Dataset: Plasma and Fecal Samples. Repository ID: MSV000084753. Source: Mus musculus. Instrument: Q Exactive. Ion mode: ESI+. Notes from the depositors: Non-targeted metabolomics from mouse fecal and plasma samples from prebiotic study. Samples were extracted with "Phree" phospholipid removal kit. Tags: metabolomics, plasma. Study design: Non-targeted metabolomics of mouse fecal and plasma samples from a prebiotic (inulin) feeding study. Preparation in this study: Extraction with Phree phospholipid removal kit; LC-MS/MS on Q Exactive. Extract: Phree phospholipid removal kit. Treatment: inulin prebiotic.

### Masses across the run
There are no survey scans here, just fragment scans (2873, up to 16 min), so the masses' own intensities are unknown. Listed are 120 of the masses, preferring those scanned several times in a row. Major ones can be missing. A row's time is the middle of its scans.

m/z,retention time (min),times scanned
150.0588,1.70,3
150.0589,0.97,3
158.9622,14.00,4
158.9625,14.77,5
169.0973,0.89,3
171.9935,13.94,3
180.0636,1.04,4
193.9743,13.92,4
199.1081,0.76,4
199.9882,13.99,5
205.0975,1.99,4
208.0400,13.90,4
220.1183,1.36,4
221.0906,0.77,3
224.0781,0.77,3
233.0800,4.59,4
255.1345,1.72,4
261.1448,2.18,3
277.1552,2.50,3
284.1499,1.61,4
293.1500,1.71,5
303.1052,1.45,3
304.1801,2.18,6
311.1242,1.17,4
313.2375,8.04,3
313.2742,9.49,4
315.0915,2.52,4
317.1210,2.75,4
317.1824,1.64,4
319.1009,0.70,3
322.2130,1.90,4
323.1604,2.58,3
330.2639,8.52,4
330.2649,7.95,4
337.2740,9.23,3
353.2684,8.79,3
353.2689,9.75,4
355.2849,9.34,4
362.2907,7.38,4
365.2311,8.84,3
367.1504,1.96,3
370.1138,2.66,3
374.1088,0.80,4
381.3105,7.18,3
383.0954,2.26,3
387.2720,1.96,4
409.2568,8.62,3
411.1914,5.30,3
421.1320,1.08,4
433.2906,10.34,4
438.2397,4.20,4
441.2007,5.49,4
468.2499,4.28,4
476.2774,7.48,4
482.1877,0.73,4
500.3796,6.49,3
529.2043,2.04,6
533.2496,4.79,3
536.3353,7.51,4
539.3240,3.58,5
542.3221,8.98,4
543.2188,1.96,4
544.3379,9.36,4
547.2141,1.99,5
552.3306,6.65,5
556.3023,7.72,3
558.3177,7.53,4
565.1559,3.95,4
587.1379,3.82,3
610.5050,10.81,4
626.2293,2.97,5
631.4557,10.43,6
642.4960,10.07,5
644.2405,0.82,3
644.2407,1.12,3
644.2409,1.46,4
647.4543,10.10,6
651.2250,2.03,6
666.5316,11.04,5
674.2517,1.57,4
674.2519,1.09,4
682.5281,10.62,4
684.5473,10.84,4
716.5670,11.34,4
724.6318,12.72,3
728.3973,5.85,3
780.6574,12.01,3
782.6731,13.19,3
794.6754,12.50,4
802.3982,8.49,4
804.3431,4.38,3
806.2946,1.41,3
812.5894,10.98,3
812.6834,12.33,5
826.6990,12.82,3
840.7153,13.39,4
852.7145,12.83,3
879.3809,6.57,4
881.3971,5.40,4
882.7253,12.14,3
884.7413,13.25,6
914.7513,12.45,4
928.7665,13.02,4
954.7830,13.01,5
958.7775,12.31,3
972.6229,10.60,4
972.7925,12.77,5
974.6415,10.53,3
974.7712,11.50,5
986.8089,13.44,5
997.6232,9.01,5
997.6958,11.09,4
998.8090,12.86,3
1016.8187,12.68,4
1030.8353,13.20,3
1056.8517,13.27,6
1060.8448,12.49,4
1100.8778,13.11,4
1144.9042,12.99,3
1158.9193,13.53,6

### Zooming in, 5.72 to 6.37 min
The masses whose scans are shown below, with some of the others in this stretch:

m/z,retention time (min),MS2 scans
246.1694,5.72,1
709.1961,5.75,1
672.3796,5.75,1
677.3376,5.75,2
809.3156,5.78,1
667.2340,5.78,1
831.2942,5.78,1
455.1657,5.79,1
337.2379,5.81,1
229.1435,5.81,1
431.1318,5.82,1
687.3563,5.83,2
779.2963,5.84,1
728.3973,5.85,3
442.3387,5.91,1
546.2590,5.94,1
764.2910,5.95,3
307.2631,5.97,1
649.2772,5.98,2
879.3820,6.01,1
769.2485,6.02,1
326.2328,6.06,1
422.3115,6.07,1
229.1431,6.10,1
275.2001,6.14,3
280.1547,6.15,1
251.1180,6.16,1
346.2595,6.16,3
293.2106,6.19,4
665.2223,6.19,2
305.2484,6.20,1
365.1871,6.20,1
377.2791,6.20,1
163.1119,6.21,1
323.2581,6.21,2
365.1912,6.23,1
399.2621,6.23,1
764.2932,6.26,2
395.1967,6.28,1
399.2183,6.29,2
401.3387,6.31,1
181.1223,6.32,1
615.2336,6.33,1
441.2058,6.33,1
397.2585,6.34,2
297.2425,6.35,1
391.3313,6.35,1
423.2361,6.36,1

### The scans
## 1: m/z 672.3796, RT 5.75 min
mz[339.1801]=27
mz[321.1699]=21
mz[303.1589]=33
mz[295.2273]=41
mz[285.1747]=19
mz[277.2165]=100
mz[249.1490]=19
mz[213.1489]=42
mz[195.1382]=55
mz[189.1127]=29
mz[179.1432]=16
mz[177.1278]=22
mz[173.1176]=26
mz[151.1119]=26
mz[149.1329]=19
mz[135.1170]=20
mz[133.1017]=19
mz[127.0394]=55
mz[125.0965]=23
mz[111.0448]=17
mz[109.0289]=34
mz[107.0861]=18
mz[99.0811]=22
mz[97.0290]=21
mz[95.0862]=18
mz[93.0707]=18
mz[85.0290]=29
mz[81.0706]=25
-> By mass alone: 149.1329 C11H17+, 135.1170 C10H15+, 133.1017 C10H13+, 127.0394 C6H7O3+, 125.0965 C8H13O+, 111.0448 C6H7O2+, 109.0289 C6H5O2+, 107.0861 C8H11+, 99.0811 C6H11O+, 97.0290 C5H5O2+, 95.0862 C7H11+, 93.0707 C7H9+, 85.0290 C4H5O2+, 81.0706 C6H9+. No formula scored well. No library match.

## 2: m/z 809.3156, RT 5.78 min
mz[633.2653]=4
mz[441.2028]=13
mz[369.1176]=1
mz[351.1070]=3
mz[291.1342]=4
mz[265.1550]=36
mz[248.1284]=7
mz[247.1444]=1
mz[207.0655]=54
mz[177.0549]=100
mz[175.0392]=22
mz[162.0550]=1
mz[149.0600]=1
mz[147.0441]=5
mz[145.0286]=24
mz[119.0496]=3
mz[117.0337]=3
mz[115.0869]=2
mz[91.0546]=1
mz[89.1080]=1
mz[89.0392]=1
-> Tentative composition C41H49N2O15+.
Assigned peaks:
  633.2653 C31H41N2O12+
  441.2028 C24H29N2O6+
  265.1550 C14H21N2O3+
  248.1284 C14H18NO3+
  207.0655 C11H11O4+
  177.0549 C10H9O3+
  175.0392 C10H7O3+
  147.0441 C9H7O2+
  145.0286 C9H5O2+

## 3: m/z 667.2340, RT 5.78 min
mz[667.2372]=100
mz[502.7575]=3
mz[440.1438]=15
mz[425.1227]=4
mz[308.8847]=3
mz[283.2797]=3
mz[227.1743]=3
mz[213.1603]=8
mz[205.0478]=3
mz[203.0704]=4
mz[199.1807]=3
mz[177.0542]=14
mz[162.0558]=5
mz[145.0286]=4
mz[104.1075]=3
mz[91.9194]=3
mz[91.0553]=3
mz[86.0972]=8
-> By mass alone: 104.1075 C5H14NO+, 91.0553 C7H7+, 86.0972 C5H12N+. No formula scored well. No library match.

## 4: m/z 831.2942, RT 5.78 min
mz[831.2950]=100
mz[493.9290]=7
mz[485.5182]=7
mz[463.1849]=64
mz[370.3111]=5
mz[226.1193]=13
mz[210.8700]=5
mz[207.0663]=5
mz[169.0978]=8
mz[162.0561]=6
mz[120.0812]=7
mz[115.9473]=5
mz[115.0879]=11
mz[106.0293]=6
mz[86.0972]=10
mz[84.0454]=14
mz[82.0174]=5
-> Tentative composition C41H48N2NaO15+. Another ion of the same compound would help confirm this.
Assigned peaks:
  831.2950 precursor
  463.1849 C24H28N2NaO6+
  370.3111 C25H40NO+
  207.0663 C11H11O4+
  169.0978 C8H13N2O2+
  162.0561 C9H8NO2+
  120.0812 C8H10N+
  106.0293 C6H4NO+
  86.0972 C5H12N+
  84.0454 C4H6NO+

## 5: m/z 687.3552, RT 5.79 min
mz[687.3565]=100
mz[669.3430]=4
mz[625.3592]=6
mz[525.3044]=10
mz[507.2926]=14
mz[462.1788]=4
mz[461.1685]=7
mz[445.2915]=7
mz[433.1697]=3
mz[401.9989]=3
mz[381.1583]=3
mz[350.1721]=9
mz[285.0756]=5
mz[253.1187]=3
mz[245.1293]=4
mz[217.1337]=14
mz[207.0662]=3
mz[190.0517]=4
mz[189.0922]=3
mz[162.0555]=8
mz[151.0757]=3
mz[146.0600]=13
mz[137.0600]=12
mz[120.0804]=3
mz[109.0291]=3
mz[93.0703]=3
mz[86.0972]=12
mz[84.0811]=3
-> Neutral losses: C6H10O5 to 525.3044, C6H12O6 to 507.2926. By mass alone: 120.0804 C8H10N+, 109.0291 C6H5O2+, 93.0703 C7H9+, 86.0972 C5H12N+, 84.0811 C5H10N+. No formula scored well. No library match.

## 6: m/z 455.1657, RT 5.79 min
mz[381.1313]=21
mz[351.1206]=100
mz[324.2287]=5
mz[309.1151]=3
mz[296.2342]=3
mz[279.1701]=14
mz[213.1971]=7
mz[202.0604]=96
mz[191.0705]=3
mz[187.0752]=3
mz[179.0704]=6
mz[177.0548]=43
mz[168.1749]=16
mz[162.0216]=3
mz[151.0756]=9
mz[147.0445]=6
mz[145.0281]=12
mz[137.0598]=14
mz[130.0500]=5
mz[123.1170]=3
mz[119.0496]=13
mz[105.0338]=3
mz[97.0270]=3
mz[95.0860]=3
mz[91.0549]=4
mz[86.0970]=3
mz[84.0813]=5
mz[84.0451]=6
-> By mass alone: 168.1749 C11H22N+, 130.0500 C5H8NO3+, 84.0451 C4H6NO+. No formula scored well. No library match.

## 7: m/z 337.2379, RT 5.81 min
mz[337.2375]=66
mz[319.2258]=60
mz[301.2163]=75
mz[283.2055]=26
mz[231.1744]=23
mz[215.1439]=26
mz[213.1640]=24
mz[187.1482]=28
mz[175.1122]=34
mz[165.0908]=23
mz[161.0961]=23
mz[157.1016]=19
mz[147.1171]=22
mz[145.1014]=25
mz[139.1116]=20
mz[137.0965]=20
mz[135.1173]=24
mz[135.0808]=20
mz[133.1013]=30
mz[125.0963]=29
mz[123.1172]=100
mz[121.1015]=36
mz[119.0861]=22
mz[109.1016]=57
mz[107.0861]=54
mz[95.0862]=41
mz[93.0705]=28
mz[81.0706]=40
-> Composition C20H33O4+; not identified further.
Assigned peaks:
  337.2375 precursor
  301.2163 C20H29O2+ (loss of 2 H2O)
  283.2055 C20H27O+ (loss of 3 H2O)
  231.1744 C16H23O+
  187.1482 C14H19+
  175.1122 C12H15O+
  165.0908 C10H13O2+
  161.0961 C11H13O+
  157.1016 C12H13+
  147.1171 C11H15+
  145.1014 C11H13+
  139.1116 C9H15O+
  137.0965 C9H13O+
  135.1173 C10H15+
  135.0808 C9H11O+
  133.1013 C10H13+
  125.0963 C8H13O+
  123.1172 C9H15+
  121.1015 C9H13+
  119.0861 C9H11+
  109.1016 C8H13+
  107.0861 C8H11+
  95.0862 C7H11+
  93.0705 C7H9+
  81.0706 C6H9+

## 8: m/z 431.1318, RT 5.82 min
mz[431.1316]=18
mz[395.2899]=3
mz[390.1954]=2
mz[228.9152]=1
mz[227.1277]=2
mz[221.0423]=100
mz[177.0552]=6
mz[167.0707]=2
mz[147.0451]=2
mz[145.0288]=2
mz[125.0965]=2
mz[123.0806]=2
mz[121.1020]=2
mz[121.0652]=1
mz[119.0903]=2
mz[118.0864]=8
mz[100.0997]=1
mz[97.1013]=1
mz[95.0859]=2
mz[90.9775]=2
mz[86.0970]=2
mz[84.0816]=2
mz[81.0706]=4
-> Tentative composition C20H24NaO9+.
Assigned peaks:
  431.1316 precursor
  221.0423 C9H10NaO5+
  177.0552 C10H9O3+

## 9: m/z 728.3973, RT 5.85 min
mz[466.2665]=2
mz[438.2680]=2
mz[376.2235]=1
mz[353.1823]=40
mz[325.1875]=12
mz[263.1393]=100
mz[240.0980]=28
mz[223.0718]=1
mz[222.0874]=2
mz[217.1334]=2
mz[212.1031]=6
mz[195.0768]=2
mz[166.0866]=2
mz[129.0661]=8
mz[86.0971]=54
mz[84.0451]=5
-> Composition C36H54N7O9+; not identified further. Likely class: Polypeptides.
Assigned peaks:
  263.1393 C14H19N2O3+
  240.0980 C10H14N3O4+
  212.1031 C9H14N3O3+
  129.0661 C5H9N2O2+
  86.0971 C5H12N+
  84.0451 C4H6NO+

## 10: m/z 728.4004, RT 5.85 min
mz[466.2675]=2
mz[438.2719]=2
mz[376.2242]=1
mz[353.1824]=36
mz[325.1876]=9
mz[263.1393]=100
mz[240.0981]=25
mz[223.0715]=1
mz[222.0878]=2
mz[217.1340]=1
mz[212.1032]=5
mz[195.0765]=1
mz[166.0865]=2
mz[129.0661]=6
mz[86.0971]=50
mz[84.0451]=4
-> Composition C36H54N7O9+; not identified further. Likely class: Polypeptides.
Assigned peaks:
  263.1393 C14H19N2O3+
  240.0981 C10H14N3O4+
  212.1032 C9H14N3O3+
  129.0661 C5H9N2O2+
  86.0971 C5H12N+
  84.0451 C4H6NO+

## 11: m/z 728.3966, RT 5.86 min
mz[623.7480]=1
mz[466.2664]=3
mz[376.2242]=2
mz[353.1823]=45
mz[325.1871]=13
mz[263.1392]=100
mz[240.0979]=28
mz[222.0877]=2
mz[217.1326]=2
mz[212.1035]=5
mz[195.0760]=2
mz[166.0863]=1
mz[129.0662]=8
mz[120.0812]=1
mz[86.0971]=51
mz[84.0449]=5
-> Composition C36H54N7O9+; not identified further. Likely class: Polypeptides.
Assigned peaks:
  263.1392 C14H19N2O3+
  240.0979 C10H14N3O4+
  212.1035 C9H14N3O3+
  129.0662 C5H9N2O2+
  86.0971 C5H12N+
  84.0449 C4H6NO+

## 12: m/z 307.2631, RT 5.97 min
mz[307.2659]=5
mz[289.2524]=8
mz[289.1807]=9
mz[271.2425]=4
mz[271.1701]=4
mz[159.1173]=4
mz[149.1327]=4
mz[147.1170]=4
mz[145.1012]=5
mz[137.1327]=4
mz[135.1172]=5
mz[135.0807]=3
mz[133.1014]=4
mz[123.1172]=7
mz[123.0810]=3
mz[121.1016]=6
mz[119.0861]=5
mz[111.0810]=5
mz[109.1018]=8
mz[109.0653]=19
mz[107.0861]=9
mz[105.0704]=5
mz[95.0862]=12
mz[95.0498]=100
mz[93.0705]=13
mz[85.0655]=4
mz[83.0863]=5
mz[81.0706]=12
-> Composition C20H35O2+; not identified further.
Assigned peaks:
  307.2659 precursor
  289.2524 C20H33O+ (loss of H2O)
  159.1173 C12H15+
  147.1170 C11H15+
  145.1012 C11H13+
  135.1172 C10H15+
  133.1014 C10H13+
  123.1172 C9H15+
  121.1016 C9H13+
  119.0861 C9H11+
  111.0810 C7H11O+
  109.1018 C8H13+
  109.0653 C7H9O+
  107.0861 C8H11+
  105.0704 C8H9+
  95.0862 C7H11+
  95.0498 C6H7O+
  93.0705 C7H9+
  85.0655 C5H9O+
  83.0863 C6H11+
  81.0706 C6H9+

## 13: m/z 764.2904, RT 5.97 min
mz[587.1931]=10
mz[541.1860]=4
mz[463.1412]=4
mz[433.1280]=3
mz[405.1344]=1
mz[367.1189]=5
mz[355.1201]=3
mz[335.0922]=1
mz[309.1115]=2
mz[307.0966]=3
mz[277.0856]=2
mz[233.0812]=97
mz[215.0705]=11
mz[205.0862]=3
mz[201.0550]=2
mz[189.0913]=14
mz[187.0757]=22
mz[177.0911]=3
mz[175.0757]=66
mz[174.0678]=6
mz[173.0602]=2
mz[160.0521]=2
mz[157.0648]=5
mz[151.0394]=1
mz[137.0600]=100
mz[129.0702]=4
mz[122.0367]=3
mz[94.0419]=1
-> [M+NH4]+ of C40H42O14; a weak lead is Bis-5,5-nortrachelogenin, COc1cc(CC2(O)C(=O)OCC2Cc2cc(OC)c(O)c(-c3cc(CC4COC(=O)C4(O)Cc4ccc(O)c(OC)c4)cc(OC)c3O)c2)ccc1O or something close to it. Likely class: Furanoid lignans.
Assigned peaks:
  587.1931 C33H31O10+
  541.1860 C32H29O8+
  463.1412 C26H23O8+
  367.1189 C21H19O6+
  233.0812 C13H13O4+
  215.0705 C13H11O3+
  189.0913 C12H13O2+
  187.0757 C12H11O2+
  175.0757 C11H11O2+
  157.0648 C11H9O+
  137.0600 C8H9O2+

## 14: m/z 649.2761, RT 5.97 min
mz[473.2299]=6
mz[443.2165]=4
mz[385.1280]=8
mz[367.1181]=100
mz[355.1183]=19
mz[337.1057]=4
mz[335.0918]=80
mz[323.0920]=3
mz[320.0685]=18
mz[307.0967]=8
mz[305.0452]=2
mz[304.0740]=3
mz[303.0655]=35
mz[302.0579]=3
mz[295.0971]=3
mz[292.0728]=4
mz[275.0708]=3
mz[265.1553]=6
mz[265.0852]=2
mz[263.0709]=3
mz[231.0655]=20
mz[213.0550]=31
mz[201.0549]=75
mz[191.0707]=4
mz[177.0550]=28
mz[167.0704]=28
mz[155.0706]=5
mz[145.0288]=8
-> Likely formula C35H40N2O10 ([M+H]+, ion C35H41N2O10+).
Assigned peaks:
  473.2299 C25H33N2O7+
  385.1280 C21H21O7+
  367.1181 C21H19O6+
  355.1183 C20H19O6+
  335.0918 C20H15O5+
  320.0685 C19H12O5+•
  307.0967 C19H15O4+
  303.0655 C19H11O4+
  265.1553 C14H21N2O3+
  231.0655 C13H11O4+
  213.0550 C13H9O3+
  201.0549 C12H9O3+
  191.0707 C11H11O3+
  177.0550 C10H9O3+
  167.0704 C9H11O3+
  155.0706 C8H11O3+
  145.0288 C9H5O2+
Candidates for C35H40N2O10 [M+H]+, with the chance of each:
  COc1cc(C=CC(=O)NCCCCNC(=O)C=Cc2cc(OC)c3c(c2)C(CO)C(c2cc(OC)c(O)c(OC)c2)O3)ccc1O (in silico): 10%
  none of these: 90%

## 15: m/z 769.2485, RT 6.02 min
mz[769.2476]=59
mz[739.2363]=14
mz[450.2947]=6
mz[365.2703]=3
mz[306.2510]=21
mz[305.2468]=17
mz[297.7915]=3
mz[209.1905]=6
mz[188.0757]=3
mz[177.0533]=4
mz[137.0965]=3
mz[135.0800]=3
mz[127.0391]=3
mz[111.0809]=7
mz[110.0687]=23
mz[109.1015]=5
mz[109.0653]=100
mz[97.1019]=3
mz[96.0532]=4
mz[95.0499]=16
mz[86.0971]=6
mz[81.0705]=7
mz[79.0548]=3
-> Elutes with scan 13, and the two masses fit one molecule, C40H42O14, as [M+NH4]+ there and [M+Na]+ here. So this ion is probably C40H42NaO14+.
Assigned peaks:
  769.2476 precursor
  739.2363 C39H40NaO13+ (loss of CH2O)
  209.1905 C14H25O+
  111.0809 C7H11O+
  109.1015 C8H13+
  109.0653 C7H9O+
  95.0499 C6H7O+
  81.0705 C6H9+

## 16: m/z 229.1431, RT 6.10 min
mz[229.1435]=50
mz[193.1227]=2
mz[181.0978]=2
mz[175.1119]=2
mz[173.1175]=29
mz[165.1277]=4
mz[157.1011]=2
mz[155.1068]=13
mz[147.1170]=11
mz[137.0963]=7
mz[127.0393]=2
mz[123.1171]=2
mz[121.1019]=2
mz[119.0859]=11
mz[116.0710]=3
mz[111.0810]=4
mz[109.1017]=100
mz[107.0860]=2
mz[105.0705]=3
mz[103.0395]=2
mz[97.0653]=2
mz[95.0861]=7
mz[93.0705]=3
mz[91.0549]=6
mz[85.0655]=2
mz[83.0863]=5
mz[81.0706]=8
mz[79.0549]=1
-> Composition C12H21O4+; not identified further.
Assigned peaks:
  229.1435 precursor
  173.1175 C9H17O3+ (loss of C3H4O)
  165.1277 C11H17O+ (loss of CH2O2 + H2O)
  155.1068 C9H15O2+ (loss of C3H6O2)
  147.1170 C11H15+
  137.0963 C9H13O+ (loss of C3H8O3)
  119.0859 C9H11+
  111.0810 C7H11O+
  109.1017 C8H13+
  95.0861 C7H11+
  91.0549 C7H7+
  83.0863 C6H11+
  81.0706 C6H9+

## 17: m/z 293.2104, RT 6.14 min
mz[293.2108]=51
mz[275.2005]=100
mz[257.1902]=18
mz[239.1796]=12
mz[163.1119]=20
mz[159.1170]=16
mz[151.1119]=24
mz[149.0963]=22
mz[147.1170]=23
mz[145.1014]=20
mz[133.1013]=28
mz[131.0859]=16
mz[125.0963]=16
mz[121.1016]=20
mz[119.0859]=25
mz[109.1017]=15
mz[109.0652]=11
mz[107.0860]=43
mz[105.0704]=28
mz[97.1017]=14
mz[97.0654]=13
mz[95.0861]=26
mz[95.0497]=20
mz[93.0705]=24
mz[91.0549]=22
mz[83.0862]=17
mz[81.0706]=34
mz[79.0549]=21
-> Composition C18H29O3+; not identified further. Likely class: Fatty Acyls.
Assigned peaks:
  293.2108 precursor
  275.2005 C18H27O2+ (loss of H2O)
  257.1902 C18H25O+ (loss of 2 H2O)
  239.1796 C18H23+ (loss of 3 H2O)
  163.1119 C11H15O+
  159.1170 C12H15+
  151.1119 C10H15O+
  149.0963 C10H13O+
  147.1170 C11H15+
  145.1014 C11H13+
  133.1013 C10H13+
  131.0859 C10H11+
  125.0963 C8H13O+
  121.1016 C9H13+
  119.0859 C9H11+
  109.1017 C8H13+
  109.0652 C7H9O+
  107.0860 C8H11+
  105.0704 C8H9+
  97.1017 C7H13+
  97.0654 C6H9O+
  95.0861 C7H11+
  95.0497 C6H7O+
  93.0705 C7H9+
  91.0549 C7H7+
  83.0862 C6H11+
  81.0706 C6H9+
  79.0549 C6H7+

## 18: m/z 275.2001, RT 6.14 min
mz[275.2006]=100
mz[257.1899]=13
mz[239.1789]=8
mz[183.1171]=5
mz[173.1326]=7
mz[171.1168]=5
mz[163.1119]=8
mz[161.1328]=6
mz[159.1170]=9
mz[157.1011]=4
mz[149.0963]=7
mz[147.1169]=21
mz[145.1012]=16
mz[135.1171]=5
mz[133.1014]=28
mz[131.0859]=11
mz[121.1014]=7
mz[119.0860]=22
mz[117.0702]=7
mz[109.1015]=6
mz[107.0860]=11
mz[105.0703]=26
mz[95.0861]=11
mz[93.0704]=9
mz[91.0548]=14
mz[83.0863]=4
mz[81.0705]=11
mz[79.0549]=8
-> Composition C18H27O2+; not identified further. Likely class: Fatty Acyls.
Assigned peaks:
  275.2006 precursor
  257.1899 C18H25O+ (loss of H2O)
  239.1789 C18H23+ (loss of 2 H2O)
  173.1326 C13H17+
  171.1168 C13H15+
  163.1119 C11H15O+
  161.1328 C12H17+
  159.1170 C12H15+
  157.1011 C12H13+
  149.0963 C10H13O+
  147.1169 C11H15+
  145.1012 C11H13+
  135.1171 C10H15+
  133.1014 C10H13+
  131.0859 C10H11+
  121.1014 C9H13+
  119.0860 C9H11+
  117.0702 C9H9+
  109.1015 C8H13+
  107.0860 C8H11+
  105.0703 C8H9+
  95.0861 C7H11+
  93.0704 C7H9+
  91.0548 C7H7+
  83.0863 C6H11+
  81.0705 C6H9+
  79.0549 C6H7+

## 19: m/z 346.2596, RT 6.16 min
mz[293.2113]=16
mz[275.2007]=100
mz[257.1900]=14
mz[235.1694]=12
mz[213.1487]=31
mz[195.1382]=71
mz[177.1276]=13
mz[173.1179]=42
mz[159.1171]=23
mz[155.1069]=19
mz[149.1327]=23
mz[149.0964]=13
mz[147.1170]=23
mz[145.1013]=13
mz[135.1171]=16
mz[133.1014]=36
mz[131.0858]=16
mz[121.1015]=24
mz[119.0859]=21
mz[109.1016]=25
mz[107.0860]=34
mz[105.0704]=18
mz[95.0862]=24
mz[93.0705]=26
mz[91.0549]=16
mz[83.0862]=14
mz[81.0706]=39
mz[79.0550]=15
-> Likely formula C18H32O5 ([M+NH4]+, ion C18H36NO5+). Likely class: Fatty Acyls.
Assigned peaks:
  293.2113 C18H29O3+ (loss of 2 H2O + NH3)
  275.2007 C18H27O2+
  257.1900 C18H25O+
  235.1694 C15H23O2+
  213.1487 C12H21O3+
  177.1276 C12H17O+
  173.1179 C9H17O3+
  159.1171 C12H15+
  155.1069 C9H15O2+
  149.1327 C11H17+
  149.0964 C10H13O+
  147.1170 C11H15+
  145.1013 C11H13+
  135.1171 C10H15+
  133.1014 C10H13+
  131.0858 C10H11+
  121.1015 C9H13+
  119.0859 C9H11+
  109.1016 C8H13+
  107.0860 C8H11+
  105.0704 C8H9+
  95.0862 C7H11+
  93.0705 C7H9+
  91.0549 C7H7+
  83.0862 C6H11+
  81.0706 C6H9+
  79.0550 C6H7+

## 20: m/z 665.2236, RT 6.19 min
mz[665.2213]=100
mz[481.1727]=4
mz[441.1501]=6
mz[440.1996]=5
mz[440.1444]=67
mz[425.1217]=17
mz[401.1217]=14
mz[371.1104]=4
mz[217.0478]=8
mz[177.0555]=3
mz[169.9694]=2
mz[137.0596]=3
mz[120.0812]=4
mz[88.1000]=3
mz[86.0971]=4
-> Likely formula C33H38O13 ([M+Na]+, ion C33H38NaO13+). Likely class: Furanoid lignans.
Assigned peaks:
  665.2213 precursor
  481.1727 C23H29O11+
  440.1444 C22H25NaO8+•
  425.1217 C21H22NaO8+
  401.1217 C19H22NaO8+
  371.1104 C18H20NaO7+
  217.0478 C10H10NaO4+
  177.0555 C10H9O3+
  137.0596 C8H9O2+
Candidates for C33H38O13 [M+Na]+, with the chance of each:
  HDPP-syringaresinol, COc1cc(C(=O)C(CO)Oc2c(OC)cc(C3OCC4C(c5cc(OC)c(O)c(OC)c5)OCC34)cc2OC)cc(OC)c1O (in silico): 23%
  none of these: 77%

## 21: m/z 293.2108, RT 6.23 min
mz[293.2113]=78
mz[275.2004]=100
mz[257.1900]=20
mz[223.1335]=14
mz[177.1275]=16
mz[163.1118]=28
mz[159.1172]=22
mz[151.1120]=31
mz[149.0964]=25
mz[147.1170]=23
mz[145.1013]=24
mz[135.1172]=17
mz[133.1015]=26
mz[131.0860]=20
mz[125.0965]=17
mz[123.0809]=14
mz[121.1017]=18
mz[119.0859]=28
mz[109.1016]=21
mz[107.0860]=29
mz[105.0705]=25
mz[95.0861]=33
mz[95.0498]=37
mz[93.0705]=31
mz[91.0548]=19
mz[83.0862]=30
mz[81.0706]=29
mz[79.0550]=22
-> Composition C18H29O3+; not identified further.
Assigned peaks:
  293.2113 precursor
  275.2004 C18H27O2+ (loss of H2O)
  257.1900 C18H25O+ (loss of 2 H2O)
  223.1335 C13H19O3+ (loss of C5H10)
  177.1275 C12H17O+
  163.1118 C11H15O+
  159.1172 C12H15+
  151.1120 C10H15O+
  149.0964 C10H13O+
  147.1170 C11H15+
  145.1013 C11H13+
  135.1172 C10H15+
  133.1015 C10H13+
  131.0860 C10H11+
  125.0965 C8H13O+
  123.0809 C8H11O+
  121.1017 C9H13+
  119.0859 C9H11+
  109.1016 C8H13+
  107.0860 C8H11+
  105.0705 C8H9+
  95.0861 C7H11+
  95.0498 C6H7O+
  93.0705 C7H9+
  91.0548 C7H7+
  83.0862 C6H11+
  81.0706 C6H9+
  79.0550 C6H7+

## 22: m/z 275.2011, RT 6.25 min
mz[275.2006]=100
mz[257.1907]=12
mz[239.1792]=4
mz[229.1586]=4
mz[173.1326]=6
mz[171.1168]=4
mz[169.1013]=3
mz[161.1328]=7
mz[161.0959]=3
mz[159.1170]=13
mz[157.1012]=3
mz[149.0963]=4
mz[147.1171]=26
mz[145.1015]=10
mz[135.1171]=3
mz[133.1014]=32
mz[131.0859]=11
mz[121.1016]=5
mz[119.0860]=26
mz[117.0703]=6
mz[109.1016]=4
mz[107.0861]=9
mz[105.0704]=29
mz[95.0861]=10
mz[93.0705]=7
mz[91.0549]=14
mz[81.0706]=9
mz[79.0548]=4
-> Composition C18H27O2+; not identified further. Likely class: Fatty Acyls. May be an in-source fragment.
Assigned peaks:
  275.2006 precursor
  257.1907 C18H25O+ (loss of H2O)
  239.1792 C18H23+ (loss of 2 H2O)
  229.1586 C16H21O+ (loss of C2H6O)
  173.1326 C13H17+
  171.1168 C13H15+
  161.1328 C12H17+
  161.0959 C11H13O+
  159.1170 C12H15+
  157.1012 C12H13+
  149.0963 C10H13O+
  147.1171 C11H15+
  145.1015 C11H13+
  135.1171 C10H15+
  133.1014 C10H13+
  131.0859 C10H11+
  121.1016 C9H13+
  119.0860 C9H11+
  117.0703 C9H9+
  109.1016 C8H13+
  107.0861 C8H11+
  105.0704 C8H9+
  95.0861 C7H11+
  93.0705 C7H9+
  91.0549 C7H7+
  81.0706 C6H9+
  79.0548 C6H7+

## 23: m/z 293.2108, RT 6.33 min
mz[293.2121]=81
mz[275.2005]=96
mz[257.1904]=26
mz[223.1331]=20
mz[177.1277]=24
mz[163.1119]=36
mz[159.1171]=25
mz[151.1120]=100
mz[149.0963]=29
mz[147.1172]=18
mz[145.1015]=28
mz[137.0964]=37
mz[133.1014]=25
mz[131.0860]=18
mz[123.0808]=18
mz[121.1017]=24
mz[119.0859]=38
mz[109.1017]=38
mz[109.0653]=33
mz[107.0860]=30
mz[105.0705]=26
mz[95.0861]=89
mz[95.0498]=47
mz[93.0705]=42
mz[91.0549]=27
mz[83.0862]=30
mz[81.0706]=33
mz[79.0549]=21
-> Composition C18H29O3+; not identified further.
Assigned peaks:
  293.2121 precursor
  275.2005 C18H27O2+ (loss of H2O)
  257.1904 C18H25O+ (loss of 2 H2O)
  223.1331 C13H19O3+ (loss of C5H10)
  177.1277 C12H17O+
  163.1119 C11H15O+
  159.1171 C12H15+
  151.1120 C10H15O+
  149.0963 C10H13O+
  147.1172 C11H15+
  145.1015 C11H13+
  137.0964 C9H13O+
  133.1014 C10H13+
  131.0860 C10H11+
  123.0808 C8H11O+
  121.1017 C9H13+
  119.0859 C9H11+
  109.1017 C8H13+
  109.0653 C7H9O+
  107.0860 C8H11+
  105.0705 C8H9+
  95.0861 C7H11+
  95.0498 C6H7O+
  93.0705 C7H9+
  91.0549 C7H7+
  83.0862 C6H11+
  81.0706 C6H9+
  79.0549 C6H7+

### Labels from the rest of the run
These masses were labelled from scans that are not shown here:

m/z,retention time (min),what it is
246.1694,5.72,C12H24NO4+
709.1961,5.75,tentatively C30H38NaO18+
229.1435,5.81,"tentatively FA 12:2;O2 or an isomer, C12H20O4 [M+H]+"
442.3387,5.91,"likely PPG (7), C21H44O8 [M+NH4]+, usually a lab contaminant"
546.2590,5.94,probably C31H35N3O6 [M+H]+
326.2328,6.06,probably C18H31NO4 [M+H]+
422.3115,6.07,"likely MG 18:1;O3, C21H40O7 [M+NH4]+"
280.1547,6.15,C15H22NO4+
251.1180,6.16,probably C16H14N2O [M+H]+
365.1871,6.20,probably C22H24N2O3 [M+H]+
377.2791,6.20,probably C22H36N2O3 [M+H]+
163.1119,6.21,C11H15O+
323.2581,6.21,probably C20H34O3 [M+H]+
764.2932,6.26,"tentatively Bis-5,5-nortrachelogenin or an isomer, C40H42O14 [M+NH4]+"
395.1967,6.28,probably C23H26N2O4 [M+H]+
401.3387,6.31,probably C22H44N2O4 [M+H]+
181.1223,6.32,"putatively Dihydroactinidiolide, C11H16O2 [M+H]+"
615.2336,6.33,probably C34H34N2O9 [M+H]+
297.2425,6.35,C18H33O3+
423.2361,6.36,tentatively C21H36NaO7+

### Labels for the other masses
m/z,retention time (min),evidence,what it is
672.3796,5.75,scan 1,unlabelled
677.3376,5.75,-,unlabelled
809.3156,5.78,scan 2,tentatively C41H49N2O15+
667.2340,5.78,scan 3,unlabelled
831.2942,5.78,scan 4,tentatively C41H48N2NaO15+
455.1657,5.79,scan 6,unlabelled
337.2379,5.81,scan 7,C20H33O4+
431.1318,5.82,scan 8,tentatively C20H24NaO9+
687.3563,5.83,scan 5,unlabelled
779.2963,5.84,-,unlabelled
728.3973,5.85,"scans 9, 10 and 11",C36H54N7O9+
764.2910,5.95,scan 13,"tentatively Bis-5,5-nortrachelogenin or an isomer, C40H42O14 [M+NH4]+"
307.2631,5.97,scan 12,C20H35O2+
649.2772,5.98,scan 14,probably C35H40N2O10 [M+H]+
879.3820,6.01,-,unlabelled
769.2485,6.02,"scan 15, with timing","probably [M+Na]+ of the molecule that gives 764.2910 (tentatively Bis-5,5-nortrachelogenin or an isomer)"
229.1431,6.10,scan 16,C12H21O4+
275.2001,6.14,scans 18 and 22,C18H27O2+
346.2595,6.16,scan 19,probably C18H32O5 [M+NH4]+
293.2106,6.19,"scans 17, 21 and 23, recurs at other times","C18H29O3+ (perhaps background, or a peak's tail)"
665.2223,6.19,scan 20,probably C33H38O13 [M+Na]+
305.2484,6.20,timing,probably [M+H-H2O]+ of the molecule that gives 323.2581 (C20H34O3)
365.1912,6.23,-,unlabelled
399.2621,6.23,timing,probably [M+Na]+ of the molecule that gives 377.2791 (C22H36N2O3)
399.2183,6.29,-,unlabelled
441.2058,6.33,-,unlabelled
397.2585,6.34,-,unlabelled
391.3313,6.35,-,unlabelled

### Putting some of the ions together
- At 5.95 min, 2 masses probably come from one molecule, tentatively Bis-5,5-nortrachelogenin or an isomer (C40H42O14): 764.2910 [M+NH4]+ and 769.2485 [M+Na]+.
- At 6.20 min, 2 masses probably come from one molecule, C22H36N2O3: 377.2791 [M+H]+ and 399.2621 [M+Na]+.
- At 6.21 min, 2 masses probably come from one molecule, C20H34O3: 323.2581 [M+H]+ and 305.2484 [M+H-H2O]+.